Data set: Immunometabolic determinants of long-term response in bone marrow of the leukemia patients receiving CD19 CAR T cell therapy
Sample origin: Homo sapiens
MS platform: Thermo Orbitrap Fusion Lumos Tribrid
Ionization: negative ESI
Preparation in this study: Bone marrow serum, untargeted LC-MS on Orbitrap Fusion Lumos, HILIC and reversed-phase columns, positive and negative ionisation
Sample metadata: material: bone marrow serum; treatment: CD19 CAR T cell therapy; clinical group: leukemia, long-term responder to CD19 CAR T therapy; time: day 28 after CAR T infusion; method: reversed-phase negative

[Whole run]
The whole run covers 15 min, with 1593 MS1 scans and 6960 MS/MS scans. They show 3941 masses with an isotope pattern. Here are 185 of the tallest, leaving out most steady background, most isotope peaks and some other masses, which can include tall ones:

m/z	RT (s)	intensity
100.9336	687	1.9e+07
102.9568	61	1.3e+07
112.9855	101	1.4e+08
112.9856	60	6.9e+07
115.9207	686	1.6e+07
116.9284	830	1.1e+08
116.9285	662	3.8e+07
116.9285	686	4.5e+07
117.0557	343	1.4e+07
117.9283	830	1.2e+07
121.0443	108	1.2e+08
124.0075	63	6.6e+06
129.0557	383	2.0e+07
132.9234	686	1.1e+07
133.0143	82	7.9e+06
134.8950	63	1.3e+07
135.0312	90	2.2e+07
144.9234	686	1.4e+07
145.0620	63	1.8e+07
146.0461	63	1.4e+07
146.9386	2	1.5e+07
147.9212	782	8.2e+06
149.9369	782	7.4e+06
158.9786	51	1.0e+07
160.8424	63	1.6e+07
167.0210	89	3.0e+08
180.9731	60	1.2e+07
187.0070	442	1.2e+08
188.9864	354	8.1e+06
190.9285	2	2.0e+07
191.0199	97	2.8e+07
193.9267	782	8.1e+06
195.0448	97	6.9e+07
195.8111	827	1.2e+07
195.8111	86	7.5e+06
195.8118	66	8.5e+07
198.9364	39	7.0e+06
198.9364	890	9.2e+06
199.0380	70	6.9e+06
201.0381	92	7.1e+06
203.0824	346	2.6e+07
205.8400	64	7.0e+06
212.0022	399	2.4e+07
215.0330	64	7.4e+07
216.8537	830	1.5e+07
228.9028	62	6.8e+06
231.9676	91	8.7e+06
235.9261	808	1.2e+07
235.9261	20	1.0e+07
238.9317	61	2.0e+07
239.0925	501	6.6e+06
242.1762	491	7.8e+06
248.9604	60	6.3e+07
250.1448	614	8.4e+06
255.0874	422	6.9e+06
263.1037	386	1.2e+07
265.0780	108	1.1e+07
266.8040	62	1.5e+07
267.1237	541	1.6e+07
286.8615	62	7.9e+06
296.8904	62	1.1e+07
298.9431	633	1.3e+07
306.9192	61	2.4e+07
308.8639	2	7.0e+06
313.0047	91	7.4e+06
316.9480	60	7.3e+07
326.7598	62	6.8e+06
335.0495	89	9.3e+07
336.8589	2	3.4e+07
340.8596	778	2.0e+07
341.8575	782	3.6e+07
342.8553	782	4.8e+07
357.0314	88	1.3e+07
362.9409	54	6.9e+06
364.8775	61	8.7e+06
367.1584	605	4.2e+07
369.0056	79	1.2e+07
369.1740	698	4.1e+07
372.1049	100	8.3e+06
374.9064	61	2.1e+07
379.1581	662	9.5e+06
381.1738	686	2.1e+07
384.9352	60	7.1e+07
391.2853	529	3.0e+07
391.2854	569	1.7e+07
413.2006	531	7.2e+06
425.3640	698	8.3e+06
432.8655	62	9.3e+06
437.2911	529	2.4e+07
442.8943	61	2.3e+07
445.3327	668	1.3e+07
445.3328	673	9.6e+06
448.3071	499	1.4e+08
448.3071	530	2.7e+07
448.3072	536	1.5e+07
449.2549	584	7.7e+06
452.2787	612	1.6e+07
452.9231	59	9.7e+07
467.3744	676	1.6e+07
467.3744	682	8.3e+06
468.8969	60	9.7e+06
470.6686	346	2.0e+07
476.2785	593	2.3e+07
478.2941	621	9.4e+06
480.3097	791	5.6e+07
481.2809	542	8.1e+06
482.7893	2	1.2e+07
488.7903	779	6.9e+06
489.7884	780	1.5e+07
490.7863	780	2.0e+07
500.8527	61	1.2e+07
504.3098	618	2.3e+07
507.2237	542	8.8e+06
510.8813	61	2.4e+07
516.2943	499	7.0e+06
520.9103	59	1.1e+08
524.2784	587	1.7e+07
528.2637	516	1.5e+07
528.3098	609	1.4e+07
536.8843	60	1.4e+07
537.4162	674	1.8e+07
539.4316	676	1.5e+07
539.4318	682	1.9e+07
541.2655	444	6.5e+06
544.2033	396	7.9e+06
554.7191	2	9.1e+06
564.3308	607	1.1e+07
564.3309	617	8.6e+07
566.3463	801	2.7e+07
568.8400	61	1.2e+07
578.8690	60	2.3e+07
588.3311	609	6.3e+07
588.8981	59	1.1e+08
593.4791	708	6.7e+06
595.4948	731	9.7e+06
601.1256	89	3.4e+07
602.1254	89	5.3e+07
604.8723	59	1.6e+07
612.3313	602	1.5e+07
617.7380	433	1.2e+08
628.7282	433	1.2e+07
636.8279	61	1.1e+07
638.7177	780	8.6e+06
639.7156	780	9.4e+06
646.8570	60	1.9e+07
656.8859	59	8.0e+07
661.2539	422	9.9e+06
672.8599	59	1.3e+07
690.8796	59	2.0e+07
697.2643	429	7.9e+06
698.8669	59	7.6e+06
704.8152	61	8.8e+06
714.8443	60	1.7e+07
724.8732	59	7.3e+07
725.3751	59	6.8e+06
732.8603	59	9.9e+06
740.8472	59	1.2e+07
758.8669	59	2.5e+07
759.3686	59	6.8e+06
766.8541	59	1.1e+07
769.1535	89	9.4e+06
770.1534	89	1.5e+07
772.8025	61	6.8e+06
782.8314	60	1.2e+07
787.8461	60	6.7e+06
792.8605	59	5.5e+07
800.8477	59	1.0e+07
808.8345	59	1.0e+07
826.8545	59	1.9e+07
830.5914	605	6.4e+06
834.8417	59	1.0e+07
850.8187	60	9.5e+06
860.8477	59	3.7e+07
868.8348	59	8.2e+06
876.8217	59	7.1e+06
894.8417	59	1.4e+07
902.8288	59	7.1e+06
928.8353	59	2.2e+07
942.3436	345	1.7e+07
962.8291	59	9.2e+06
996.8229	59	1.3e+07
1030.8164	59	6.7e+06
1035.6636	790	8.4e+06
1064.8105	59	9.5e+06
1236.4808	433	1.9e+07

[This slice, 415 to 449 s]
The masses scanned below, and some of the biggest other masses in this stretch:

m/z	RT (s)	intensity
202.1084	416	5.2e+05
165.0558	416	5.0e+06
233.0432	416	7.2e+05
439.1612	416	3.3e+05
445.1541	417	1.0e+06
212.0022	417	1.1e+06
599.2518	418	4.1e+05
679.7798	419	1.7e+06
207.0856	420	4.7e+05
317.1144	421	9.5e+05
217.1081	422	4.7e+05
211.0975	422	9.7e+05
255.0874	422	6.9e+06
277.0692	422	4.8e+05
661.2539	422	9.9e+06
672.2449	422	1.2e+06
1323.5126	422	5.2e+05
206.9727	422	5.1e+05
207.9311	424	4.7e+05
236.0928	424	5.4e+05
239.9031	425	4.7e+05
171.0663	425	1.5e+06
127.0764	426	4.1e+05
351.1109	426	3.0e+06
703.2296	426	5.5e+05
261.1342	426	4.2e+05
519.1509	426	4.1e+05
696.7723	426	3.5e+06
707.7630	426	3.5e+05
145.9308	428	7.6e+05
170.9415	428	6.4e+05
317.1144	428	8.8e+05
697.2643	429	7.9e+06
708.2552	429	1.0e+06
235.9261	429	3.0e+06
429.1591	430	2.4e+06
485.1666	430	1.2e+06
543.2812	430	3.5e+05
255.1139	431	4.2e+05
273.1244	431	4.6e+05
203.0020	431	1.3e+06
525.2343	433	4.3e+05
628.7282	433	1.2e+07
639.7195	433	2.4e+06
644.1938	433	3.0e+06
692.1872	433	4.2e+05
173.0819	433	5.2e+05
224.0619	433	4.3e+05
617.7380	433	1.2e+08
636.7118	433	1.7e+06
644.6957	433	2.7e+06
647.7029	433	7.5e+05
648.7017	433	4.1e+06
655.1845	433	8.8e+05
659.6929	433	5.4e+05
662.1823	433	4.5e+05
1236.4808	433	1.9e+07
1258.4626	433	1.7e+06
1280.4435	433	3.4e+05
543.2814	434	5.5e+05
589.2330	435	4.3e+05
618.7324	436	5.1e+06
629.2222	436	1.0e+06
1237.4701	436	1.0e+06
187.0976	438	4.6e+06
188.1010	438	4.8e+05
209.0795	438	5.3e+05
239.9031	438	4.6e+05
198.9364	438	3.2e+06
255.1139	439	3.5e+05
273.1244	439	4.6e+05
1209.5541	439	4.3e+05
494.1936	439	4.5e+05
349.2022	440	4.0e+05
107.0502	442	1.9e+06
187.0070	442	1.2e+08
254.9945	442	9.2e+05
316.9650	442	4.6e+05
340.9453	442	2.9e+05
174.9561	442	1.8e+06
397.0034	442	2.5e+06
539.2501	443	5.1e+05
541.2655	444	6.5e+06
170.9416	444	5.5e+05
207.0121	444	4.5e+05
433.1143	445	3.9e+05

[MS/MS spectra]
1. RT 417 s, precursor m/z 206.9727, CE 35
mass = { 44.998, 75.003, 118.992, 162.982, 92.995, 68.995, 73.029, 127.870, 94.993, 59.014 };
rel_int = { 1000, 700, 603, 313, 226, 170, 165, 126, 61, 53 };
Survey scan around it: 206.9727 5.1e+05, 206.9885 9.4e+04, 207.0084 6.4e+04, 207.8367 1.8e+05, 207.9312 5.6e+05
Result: Mass differences fit CO2 to 162.982. No formula scored well. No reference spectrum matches.

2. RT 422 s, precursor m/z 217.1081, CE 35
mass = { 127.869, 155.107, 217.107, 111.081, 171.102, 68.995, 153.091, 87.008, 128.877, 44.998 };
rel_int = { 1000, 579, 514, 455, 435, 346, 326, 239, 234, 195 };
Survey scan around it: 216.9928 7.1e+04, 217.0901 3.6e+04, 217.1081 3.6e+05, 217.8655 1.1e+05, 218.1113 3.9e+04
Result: Composition C10H17O5-; not identified further. Confidence 0.99.
Assigned peaks: 217.107 C10H17O5- (precursor); 171.102 C9H15O3-; 155.107 C9H15O2-; 153.091 C9H13O2-; 111.081 C7H11O-; 87.008 C3H3O3-; 44.998 CHO2-

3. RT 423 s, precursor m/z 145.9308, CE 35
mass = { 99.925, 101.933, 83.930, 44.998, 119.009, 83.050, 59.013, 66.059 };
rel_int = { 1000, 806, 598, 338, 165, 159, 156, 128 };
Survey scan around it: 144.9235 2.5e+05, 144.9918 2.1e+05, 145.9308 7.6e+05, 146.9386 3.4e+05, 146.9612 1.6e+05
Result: Likely inorganic or metal-containing ion. Confidence 0.80.

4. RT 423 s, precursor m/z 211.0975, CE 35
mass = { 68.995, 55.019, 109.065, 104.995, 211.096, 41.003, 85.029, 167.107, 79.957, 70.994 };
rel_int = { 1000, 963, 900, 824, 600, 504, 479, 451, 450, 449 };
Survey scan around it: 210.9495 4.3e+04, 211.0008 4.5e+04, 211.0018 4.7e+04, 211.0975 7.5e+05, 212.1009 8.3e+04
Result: Ion formula probably C11H15O4-. Confidence 0.61.
Assigned peaks: 211.096 C11H15O4- (precursor); 167.107 C10H15O2-; 109.065 C7H9O-; 85.029 C4H5O2-; 55.019 C3H3O-; 41.003 C2HO-
Possible structures for C11H16O4 [M-H]- (probability): Methylenolactocin, C=C1C(=O)OC(CCCCC)C1C(=O)O 16%; Communiol H, CCC(O)C1CC(CC=CC=O)C(=O)O1 12%; bicyclo[6.1.0]nonane-9,9-dicarboxylic acid, O=C(O)C1(C(=O)O)C2CCCCCCC21 3%; something else 69%

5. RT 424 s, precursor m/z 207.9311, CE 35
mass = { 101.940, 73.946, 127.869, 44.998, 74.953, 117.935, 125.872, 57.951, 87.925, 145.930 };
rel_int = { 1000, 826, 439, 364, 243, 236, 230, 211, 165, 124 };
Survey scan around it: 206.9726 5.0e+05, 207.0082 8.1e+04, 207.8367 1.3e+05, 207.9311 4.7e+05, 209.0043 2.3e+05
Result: Likely inorganic or metal-containing ion. Confidence 0.80.

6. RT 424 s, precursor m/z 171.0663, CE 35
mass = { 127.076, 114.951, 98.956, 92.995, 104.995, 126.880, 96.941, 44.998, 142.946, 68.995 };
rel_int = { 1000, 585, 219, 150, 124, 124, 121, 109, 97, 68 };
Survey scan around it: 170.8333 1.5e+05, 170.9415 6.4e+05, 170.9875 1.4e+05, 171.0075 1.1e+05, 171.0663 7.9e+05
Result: Ion C8H11O4-, likely [M-H]- of C8H12O4; structure open. Much of the strong signal is not assigned to this ion. The spectrum may be mixed.

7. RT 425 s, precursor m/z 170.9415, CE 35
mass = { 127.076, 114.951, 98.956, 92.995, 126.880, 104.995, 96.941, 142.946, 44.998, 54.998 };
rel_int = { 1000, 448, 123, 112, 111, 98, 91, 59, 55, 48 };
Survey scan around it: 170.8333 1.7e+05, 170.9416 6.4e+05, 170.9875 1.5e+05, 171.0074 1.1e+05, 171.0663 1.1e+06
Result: Likely inorganic or metal-containing ion. A better scan would help confirm this. Confidence 0.78. The spectrum may be mixed.

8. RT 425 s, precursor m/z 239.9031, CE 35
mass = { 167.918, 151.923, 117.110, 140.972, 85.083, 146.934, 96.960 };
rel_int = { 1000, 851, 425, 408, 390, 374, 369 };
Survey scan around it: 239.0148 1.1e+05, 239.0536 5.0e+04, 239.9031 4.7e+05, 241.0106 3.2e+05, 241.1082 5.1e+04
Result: Likely inorganic or metal-containing ion. Confidence 0.65.

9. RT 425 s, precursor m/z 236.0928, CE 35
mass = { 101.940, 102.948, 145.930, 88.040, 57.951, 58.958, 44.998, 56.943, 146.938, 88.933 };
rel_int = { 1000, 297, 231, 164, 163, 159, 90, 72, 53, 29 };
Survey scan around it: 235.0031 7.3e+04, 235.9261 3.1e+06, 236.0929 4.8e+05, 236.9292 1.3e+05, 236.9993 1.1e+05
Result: Ion C12H14NO4-, likely [M-H]- of C12H15NO4; structure open. Much of the strong signal is not assigned to this ion. The spectrum may be mixed.

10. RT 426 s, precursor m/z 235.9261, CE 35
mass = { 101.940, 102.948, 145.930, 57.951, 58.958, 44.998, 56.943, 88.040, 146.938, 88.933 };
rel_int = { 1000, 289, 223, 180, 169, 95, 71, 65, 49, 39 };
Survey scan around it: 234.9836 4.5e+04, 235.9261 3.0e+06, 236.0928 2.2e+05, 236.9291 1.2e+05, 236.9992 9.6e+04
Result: Likely inorganic or metal-containing ion. Confidence 0.80.

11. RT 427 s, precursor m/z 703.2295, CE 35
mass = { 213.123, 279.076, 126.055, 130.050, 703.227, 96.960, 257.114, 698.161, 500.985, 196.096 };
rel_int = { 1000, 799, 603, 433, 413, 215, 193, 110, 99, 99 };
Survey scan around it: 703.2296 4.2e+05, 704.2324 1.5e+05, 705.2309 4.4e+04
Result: No formula scored well. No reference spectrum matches.

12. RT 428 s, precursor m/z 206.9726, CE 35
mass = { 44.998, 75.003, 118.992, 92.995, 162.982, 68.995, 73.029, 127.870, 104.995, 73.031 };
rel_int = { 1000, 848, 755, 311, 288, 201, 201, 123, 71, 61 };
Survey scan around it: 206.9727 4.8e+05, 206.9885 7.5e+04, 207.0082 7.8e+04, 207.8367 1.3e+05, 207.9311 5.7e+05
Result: Mass differences fit CO2 to 162.982. No formula scored well. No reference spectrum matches.

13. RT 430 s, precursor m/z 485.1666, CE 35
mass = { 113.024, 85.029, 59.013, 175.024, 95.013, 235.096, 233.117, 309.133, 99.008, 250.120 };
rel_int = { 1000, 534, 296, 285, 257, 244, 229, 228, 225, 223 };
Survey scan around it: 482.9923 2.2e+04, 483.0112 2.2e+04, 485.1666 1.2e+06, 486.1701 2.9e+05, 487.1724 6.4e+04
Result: Ion C22H29O12-, likely [M-H]- of C22H30O12; structure open. Confidence 0.99.
Assigned peaks: 309.133 C16H21O6-; 250.120 C14H18O4-•; 235.096 C13H15O4-; 233.117 C14H17O3-; 175.024 C6H7O6-; 113.024 C5H5O3-; 99.008 C4H3O3-; 95.013 C5H3O2-; 85.029 C4H5O2-; 59.013 C2H3O2-

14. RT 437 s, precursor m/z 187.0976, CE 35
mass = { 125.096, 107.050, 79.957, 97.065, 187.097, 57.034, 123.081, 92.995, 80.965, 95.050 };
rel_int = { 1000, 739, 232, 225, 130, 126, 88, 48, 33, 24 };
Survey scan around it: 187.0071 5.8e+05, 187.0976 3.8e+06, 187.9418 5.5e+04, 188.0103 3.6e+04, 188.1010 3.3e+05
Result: Tentative: Azelaic acid (C9H16O4, [M-H]-), O=C(O)CCCCCCCC(=O)O, or a close isomer. Shorthand FA 9:1;O2.
Assigned peaks: 187.097 C9H15O4- (precursor); 125.096 C8H13O-; 123.081 C8H11O-; 97.065 C6H9O-; 95.050 C6H7O-; 57.034 C3H5O-

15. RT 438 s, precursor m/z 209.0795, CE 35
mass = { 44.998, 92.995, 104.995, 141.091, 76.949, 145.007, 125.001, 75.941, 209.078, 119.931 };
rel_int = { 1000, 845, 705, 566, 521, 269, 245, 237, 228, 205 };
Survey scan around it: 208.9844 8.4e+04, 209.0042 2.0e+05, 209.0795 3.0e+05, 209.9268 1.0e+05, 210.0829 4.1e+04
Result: Appears at about the same time as scan 14, and together they fit one molecule, C9H16O4, as [M-H]- there and [M+Na-2H]- here. So this ion is probably C9H14NaO4-.
Assigned peaks: 209.078 C9H14NaO4- (precursor); 141.091 C8H13O2-; 104.995 C4H2NaO2-; 92.995 C3H2NaO2-; 44.998 CHO2-

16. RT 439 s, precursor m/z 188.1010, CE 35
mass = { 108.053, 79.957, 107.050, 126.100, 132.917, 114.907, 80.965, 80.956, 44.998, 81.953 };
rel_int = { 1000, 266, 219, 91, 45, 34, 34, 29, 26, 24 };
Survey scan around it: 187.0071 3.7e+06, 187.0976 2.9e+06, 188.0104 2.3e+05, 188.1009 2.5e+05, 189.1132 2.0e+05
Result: Composition C9H15O4-; not identified further. What was isolated is the M+1 isotope of that ion. The spectrum may be mixed.

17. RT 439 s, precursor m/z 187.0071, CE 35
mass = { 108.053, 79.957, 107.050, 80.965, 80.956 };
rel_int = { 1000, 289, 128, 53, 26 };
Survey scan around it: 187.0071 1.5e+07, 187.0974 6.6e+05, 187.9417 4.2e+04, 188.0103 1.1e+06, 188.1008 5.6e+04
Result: Composition C7H7O4S-; not identified further. Much of the strong signal is not assigned to this ion.

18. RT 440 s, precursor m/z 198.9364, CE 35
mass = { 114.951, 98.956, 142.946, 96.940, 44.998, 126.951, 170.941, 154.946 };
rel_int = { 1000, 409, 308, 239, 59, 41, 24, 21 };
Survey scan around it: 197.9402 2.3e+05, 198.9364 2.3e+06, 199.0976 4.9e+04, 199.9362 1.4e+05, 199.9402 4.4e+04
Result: Likely inorganic or metal-containing ion. Confidence 0.80.

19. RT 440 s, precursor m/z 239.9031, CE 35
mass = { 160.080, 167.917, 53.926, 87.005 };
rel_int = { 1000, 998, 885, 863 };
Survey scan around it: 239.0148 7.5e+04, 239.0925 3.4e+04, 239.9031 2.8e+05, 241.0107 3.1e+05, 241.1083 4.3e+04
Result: Ion formula probably C6HCl3NO3-. A better scan would help confirm this. Much of the strong signal is not assigned to this ion.

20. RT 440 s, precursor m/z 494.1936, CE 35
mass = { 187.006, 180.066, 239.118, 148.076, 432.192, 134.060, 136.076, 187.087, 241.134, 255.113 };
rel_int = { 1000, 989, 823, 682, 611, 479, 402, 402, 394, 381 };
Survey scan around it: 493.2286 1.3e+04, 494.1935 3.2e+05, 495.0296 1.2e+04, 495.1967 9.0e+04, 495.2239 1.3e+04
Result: No formula scored well. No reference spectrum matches.

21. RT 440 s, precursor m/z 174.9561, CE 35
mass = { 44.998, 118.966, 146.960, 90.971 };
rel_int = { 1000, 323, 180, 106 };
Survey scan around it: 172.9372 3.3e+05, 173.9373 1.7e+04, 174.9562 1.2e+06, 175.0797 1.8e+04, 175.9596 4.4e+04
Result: Likely inorganic or metal-containing ion. Confidence 0.80.

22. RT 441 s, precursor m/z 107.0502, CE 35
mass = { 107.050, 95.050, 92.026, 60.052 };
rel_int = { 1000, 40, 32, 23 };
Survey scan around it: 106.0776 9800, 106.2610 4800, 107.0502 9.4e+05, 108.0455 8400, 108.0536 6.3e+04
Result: Appears at about the same time as scan 17, which has this ion among its fragments, so it may be a piece broken off in the ion source. Without that clue: Composition C7H7O-; not identified further. Possibly formed in the source. Confidence 1.00.
Assigned peaks: 107.050 C7H7O- (precursor); 92.026 C6H4O-•

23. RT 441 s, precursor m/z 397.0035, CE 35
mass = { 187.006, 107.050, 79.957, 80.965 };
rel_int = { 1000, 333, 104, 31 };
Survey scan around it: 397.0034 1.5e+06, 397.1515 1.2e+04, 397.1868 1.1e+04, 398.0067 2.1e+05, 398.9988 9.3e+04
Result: Appears at about the same time as scan 17, and together they fit one molecule, C7H8O4S, as [M-H]- there and [2M+Na-2H]- here. That would make the ion C14H14NaO8S2-.
Assigned peaks: 187.006 C7H7O4S-; 107.050 C7H7O-

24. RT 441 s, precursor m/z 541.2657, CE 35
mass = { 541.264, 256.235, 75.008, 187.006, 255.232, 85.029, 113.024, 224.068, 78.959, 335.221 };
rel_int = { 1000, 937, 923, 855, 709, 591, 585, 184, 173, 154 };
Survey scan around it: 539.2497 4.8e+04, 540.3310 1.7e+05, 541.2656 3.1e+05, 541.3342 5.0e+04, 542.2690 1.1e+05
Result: Ion formula probably C27H41O11-. A better scan would help confirm this. Confidence 0.77.
Assigned peaks: 541.264 C27H41O11- (precursor); 335.221 C20H31O4-; 255.232 C16H31O2-; 224.068 C11H12O5-•; 113.024 C5H5O3-; 85.029 C4H5O2-; 75.008 C2H3O3-

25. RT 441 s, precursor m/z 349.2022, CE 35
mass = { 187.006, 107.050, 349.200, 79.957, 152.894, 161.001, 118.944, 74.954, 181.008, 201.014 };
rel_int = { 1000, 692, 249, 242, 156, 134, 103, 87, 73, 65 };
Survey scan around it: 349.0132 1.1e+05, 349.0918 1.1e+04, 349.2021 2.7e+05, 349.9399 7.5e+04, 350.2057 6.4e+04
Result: Ion formula probably C20H29O5-. Much of the strong signal is not assigned to this ion.

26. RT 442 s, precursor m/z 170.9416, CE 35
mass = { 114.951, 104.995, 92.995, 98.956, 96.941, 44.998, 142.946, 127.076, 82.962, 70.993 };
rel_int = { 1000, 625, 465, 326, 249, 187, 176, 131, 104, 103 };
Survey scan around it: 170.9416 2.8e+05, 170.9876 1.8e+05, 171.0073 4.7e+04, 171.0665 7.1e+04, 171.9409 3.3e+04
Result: No formula scored well. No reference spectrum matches. The spectrum may be mixed.

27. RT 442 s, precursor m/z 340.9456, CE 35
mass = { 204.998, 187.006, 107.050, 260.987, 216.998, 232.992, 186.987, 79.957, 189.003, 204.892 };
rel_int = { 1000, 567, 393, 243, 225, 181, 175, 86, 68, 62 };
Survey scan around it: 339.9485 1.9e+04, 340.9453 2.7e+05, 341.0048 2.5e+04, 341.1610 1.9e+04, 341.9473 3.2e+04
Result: Mass differences fit SO3 to 260.987. No formula scored well. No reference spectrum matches.

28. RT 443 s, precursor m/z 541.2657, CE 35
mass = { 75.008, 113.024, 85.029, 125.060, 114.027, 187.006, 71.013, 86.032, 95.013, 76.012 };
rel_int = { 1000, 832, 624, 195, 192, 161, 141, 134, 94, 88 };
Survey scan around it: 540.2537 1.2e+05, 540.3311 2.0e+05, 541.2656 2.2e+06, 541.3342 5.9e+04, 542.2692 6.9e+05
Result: Ion C27H41O11-, likely [M-H]- of C27H42O11; structure open. Confidence 0.85. Class: Steroids and steroid derivatives.
Assigned peaks: 125.060 C7H9O2-; 113.024 C5H5O3-; 95.013 C5H3O2-; 85.029 C4H5O2-; 75.008 C2H3O3-; 71.013 C3H3O2-
Possible structures for C27H42O11 [M-H]- (probability): Cortolone-3-glucuronide, CC12CC(OC3OC(C(=O)O)C(O)C(O)C3O)CCC1CCC1C2C(=O)CC2(C)C1CCC2(O)C(O)CO 24%; CC12CCC(O)CC1CCC1C2C(O)CC2(C)C1CCC2(O)C(=O)COC1OC(C(=O)O)C(O)C(O)C1O 13%; CC12CCC(OC3OC(C(=O)O)C(O)C(O)C3O)CC1CCC1C2C(O)CC2(C)C1CCC2(O)C(=O)CO 13%; something else 50%

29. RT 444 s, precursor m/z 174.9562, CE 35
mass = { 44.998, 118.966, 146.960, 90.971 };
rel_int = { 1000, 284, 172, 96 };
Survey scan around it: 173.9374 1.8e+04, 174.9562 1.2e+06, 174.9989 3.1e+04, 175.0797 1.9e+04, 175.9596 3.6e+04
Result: Likely inorganic or metal-containing ion. Confidence 0.80.

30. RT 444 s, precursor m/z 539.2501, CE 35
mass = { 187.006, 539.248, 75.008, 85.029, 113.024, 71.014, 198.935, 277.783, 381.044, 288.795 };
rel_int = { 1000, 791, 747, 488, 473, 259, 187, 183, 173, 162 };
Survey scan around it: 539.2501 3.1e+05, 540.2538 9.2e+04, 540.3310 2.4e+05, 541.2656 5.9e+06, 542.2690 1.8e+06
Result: Composition C27H39O11-; not identified further. A better scan would help confirm this.

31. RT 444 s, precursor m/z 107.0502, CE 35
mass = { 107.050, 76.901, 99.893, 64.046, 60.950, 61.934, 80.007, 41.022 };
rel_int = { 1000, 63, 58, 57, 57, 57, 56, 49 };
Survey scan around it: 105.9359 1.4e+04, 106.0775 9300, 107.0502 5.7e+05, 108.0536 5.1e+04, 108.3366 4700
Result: Comes out with scan 17, whose fragments include this mass, so it may be a piece broken off in the ion source. Without that clue: Ion formula probably C7H7O-. Possibly formed in the source.

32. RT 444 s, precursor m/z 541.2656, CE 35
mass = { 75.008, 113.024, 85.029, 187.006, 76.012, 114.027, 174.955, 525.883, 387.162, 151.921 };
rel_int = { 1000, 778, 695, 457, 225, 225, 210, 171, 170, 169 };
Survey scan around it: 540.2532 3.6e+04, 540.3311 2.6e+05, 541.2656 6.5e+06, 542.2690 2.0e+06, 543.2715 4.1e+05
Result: Ion formula probably C27H41O11-. Confidence 0.79.
Assigned peaks: 113.024 C5H5O3-; 85.029 C4H5O2-; 75.008 C2H3O3-

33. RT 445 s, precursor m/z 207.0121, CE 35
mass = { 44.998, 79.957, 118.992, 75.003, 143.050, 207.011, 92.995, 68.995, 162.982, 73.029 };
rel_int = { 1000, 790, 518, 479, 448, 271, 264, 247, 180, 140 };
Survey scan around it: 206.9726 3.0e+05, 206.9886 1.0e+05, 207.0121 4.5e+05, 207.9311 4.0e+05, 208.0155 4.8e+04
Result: Ion C10H7O3S-, likely [M-H]- of C10H8O3S; structure open. Confidence 0.98.
Assigned peaks: 207.011 C10H7O3S- (precursor); 143.050 C10H7O-; 44.998 CHO2-
Possible structures for C10H8O3S [M-H]- (probability): 2-Naphthalenesulfonic acid, O=S(=O)(O)c1ccc2ccccc2c1 17%; 1-naphthalenesulfonate, O=S(=O)(O)c1cccc2ccccc12 13%; something else 70%

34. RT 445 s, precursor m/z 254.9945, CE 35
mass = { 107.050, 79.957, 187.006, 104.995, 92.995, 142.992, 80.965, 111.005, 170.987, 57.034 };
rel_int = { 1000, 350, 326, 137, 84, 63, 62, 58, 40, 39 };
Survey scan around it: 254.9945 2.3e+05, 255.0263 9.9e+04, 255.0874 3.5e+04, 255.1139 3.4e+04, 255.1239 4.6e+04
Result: Appears at about the same time as scan 17, and the two masses fit one molecule, C7H8O4S, as [M-H]- there and [M-H+HCOONa]- here. [M-H+HCOONa]- of C7H8O4S, probably p-Cresol sulfate, Cc1ccc(OS(=O)(=O)O)cc1. Confidence 0.70. Class: Organic sulfuric acids and derivatives. Another ion of the same compound would help confirm this. The spectrum may be mixed.
Assigned peaks: 187.006 C7H7O4S-; 142.992 C7H4NaS-; 107.050 C7H7O-; 104.995 C4H2NaO2-; 92.995 C3H2NaO2-; 80.965 HO3S-

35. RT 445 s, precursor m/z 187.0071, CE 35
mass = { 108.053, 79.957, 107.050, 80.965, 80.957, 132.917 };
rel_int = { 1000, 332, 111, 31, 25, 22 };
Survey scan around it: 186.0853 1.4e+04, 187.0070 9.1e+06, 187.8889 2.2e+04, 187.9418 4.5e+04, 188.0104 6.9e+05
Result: Elutes with scan 34, and the two masses fit one molecule, C7H8O4S, as [M-H+HCOONa]- there and [M-H]- here. So this ion is probably C7H7O4S-.

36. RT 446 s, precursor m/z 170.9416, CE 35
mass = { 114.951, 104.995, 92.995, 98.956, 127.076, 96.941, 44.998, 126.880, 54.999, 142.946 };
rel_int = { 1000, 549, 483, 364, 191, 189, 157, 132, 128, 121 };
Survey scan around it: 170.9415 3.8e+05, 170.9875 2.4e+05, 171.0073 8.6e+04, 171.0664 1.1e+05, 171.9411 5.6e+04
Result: No formula scored well. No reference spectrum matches. The spectrum may be mixed.

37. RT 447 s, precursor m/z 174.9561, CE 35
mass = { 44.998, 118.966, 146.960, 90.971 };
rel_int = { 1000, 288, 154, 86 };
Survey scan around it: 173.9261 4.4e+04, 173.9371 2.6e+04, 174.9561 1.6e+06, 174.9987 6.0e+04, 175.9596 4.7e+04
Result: Likely inorganic or metal-containing ion. Confidence 0.80.

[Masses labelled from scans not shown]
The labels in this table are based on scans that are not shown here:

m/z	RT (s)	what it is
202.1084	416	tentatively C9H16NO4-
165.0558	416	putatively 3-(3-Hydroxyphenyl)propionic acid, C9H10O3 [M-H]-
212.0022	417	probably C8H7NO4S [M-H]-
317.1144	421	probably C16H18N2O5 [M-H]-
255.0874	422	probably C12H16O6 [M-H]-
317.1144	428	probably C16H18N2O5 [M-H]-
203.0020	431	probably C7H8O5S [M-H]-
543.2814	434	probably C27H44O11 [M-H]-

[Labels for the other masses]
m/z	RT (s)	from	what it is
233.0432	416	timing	probably [M-H+HCOONa]- of the molecule that gives 165.0558 (putatively 3-(3-Hydroxyphenyl)propionic acid)
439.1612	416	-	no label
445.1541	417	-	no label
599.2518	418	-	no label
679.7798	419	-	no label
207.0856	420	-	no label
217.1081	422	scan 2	C10H17O5-
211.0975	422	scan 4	tentatively C11H15O4-
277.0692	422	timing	probably [M+Na-2H]- of the molecule that gives 255.0874 (C12H16O6)
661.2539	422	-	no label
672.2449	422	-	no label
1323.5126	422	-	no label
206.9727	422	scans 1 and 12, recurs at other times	no label (perhaps background, or a peak's tail)
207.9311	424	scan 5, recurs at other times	probably an inorganic or metal-containing ion (perhaps background, or a peak's tail)
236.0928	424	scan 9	probably C12H15NO4 [M-H]- (the spectrum may be mixed)
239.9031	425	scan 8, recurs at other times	probably an inorganic or metal-containing ion (perhaps background, or a peak's tail)
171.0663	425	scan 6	probably C8H12O4 [M-H]- (the spectrum may be mixed)
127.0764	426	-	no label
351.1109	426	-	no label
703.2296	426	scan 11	no label
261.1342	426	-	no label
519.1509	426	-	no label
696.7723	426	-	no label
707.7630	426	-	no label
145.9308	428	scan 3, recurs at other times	probably an inorganic or metal-containing ion (perhaps background, or a peak's tail)
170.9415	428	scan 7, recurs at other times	probably an inorganic or metal-containing ion (perhaps background, or a peak's tail)
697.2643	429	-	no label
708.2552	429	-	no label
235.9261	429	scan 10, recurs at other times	probably an inorganic or metal-containing ion (perhaps background, or a peak's tail)
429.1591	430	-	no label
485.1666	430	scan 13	probably C22H30O12 [M-H]-
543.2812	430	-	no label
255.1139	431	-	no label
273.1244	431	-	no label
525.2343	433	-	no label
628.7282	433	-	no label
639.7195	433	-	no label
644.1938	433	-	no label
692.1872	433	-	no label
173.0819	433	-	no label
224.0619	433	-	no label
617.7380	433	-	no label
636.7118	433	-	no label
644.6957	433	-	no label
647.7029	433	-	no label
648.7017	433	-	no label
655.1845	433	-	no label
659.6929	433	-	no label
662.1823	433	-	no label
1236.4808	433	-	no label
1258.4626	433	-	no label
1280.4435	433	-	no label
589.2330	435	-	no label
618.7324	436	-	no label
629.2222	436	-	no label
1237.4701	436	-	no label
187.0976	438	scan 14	tentatively Azelaic acid or an isomer, C9H16O4 [M-H]-
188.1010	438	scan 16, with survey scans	probably an isotope peak of 187.0976
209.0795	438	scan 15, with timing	probably [M+Na-2H]- of the molecule that gives 187.0976 (tentatively Azelaic acid or an isomer)
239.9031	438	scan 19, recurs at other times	tentatively C6HCl3NO3- (the spectrum may be mixed) (perhaps background, or a peak's tail)
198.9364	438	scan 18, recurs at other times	probably an inorganic or metal-containing ion (perhaps background, or a peak's tail)
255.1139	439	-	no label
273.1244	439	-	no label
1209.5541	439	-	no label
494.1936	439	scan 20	no label
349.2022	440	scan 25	tentatively C20H29O5- (the spectrum may be mixed)
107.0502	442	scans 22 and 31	C7H7O-
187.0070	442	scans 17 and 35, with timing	probably [M-H]- of the molecule that gives 254.9945 (likely p-Cresol sulfate)
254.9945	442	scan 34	likely p-Cresol sulfate, C7H8O4S [M-H+HCOONa]- (the spectrum may be mixed)
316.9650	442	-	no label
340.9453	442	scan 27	no label
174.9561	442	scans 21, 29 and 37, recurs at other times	probably an inorganic or metal-containing ion (perhaps background, or a peak's tail)
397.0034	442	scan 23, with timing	probably [2M+Na-2H]- of the molecule that gives 254.9945 (likely p-Cresol sulfate)
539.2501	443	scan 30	probably C27H39O11-
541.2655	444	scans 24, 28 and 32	probably C27H42O11 [M-H]-
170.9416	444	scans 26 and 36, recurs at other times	no label (perhaps background, or a peak's tail)
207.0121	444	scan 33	probably C10H8O3S [M-H]-
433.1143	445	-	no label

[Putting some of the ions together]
- At 416 s, 2 masses probably come from one molecule, putatively 3-(3-Hydroxyphenyl)propionic acid (C9H10O3): 165.0558 [M-H]- and 233.0432 [M-H+HCOONa]-.
- At 422 s, 2 masses probably come from one molecule, C12H16O6: 255.0874 [M-H]- and 277.0692 [M+Na-2H]-.
- At 438 s, 2 masses probably come from one molecule, tentatively Azelaic acid or an isomer (C9H16O4): 187.0976 [M-H]- and 209.0795 [M+Na-2H]-.
- At 442 s, 3 masses probably come from one molecule, likely p-Cresol sulfate (C7H8O4S): 254.9945 [M-H+HCOONa]-, 187.0070 [M-H]- and 397.0034 [2M+Na-2H]-.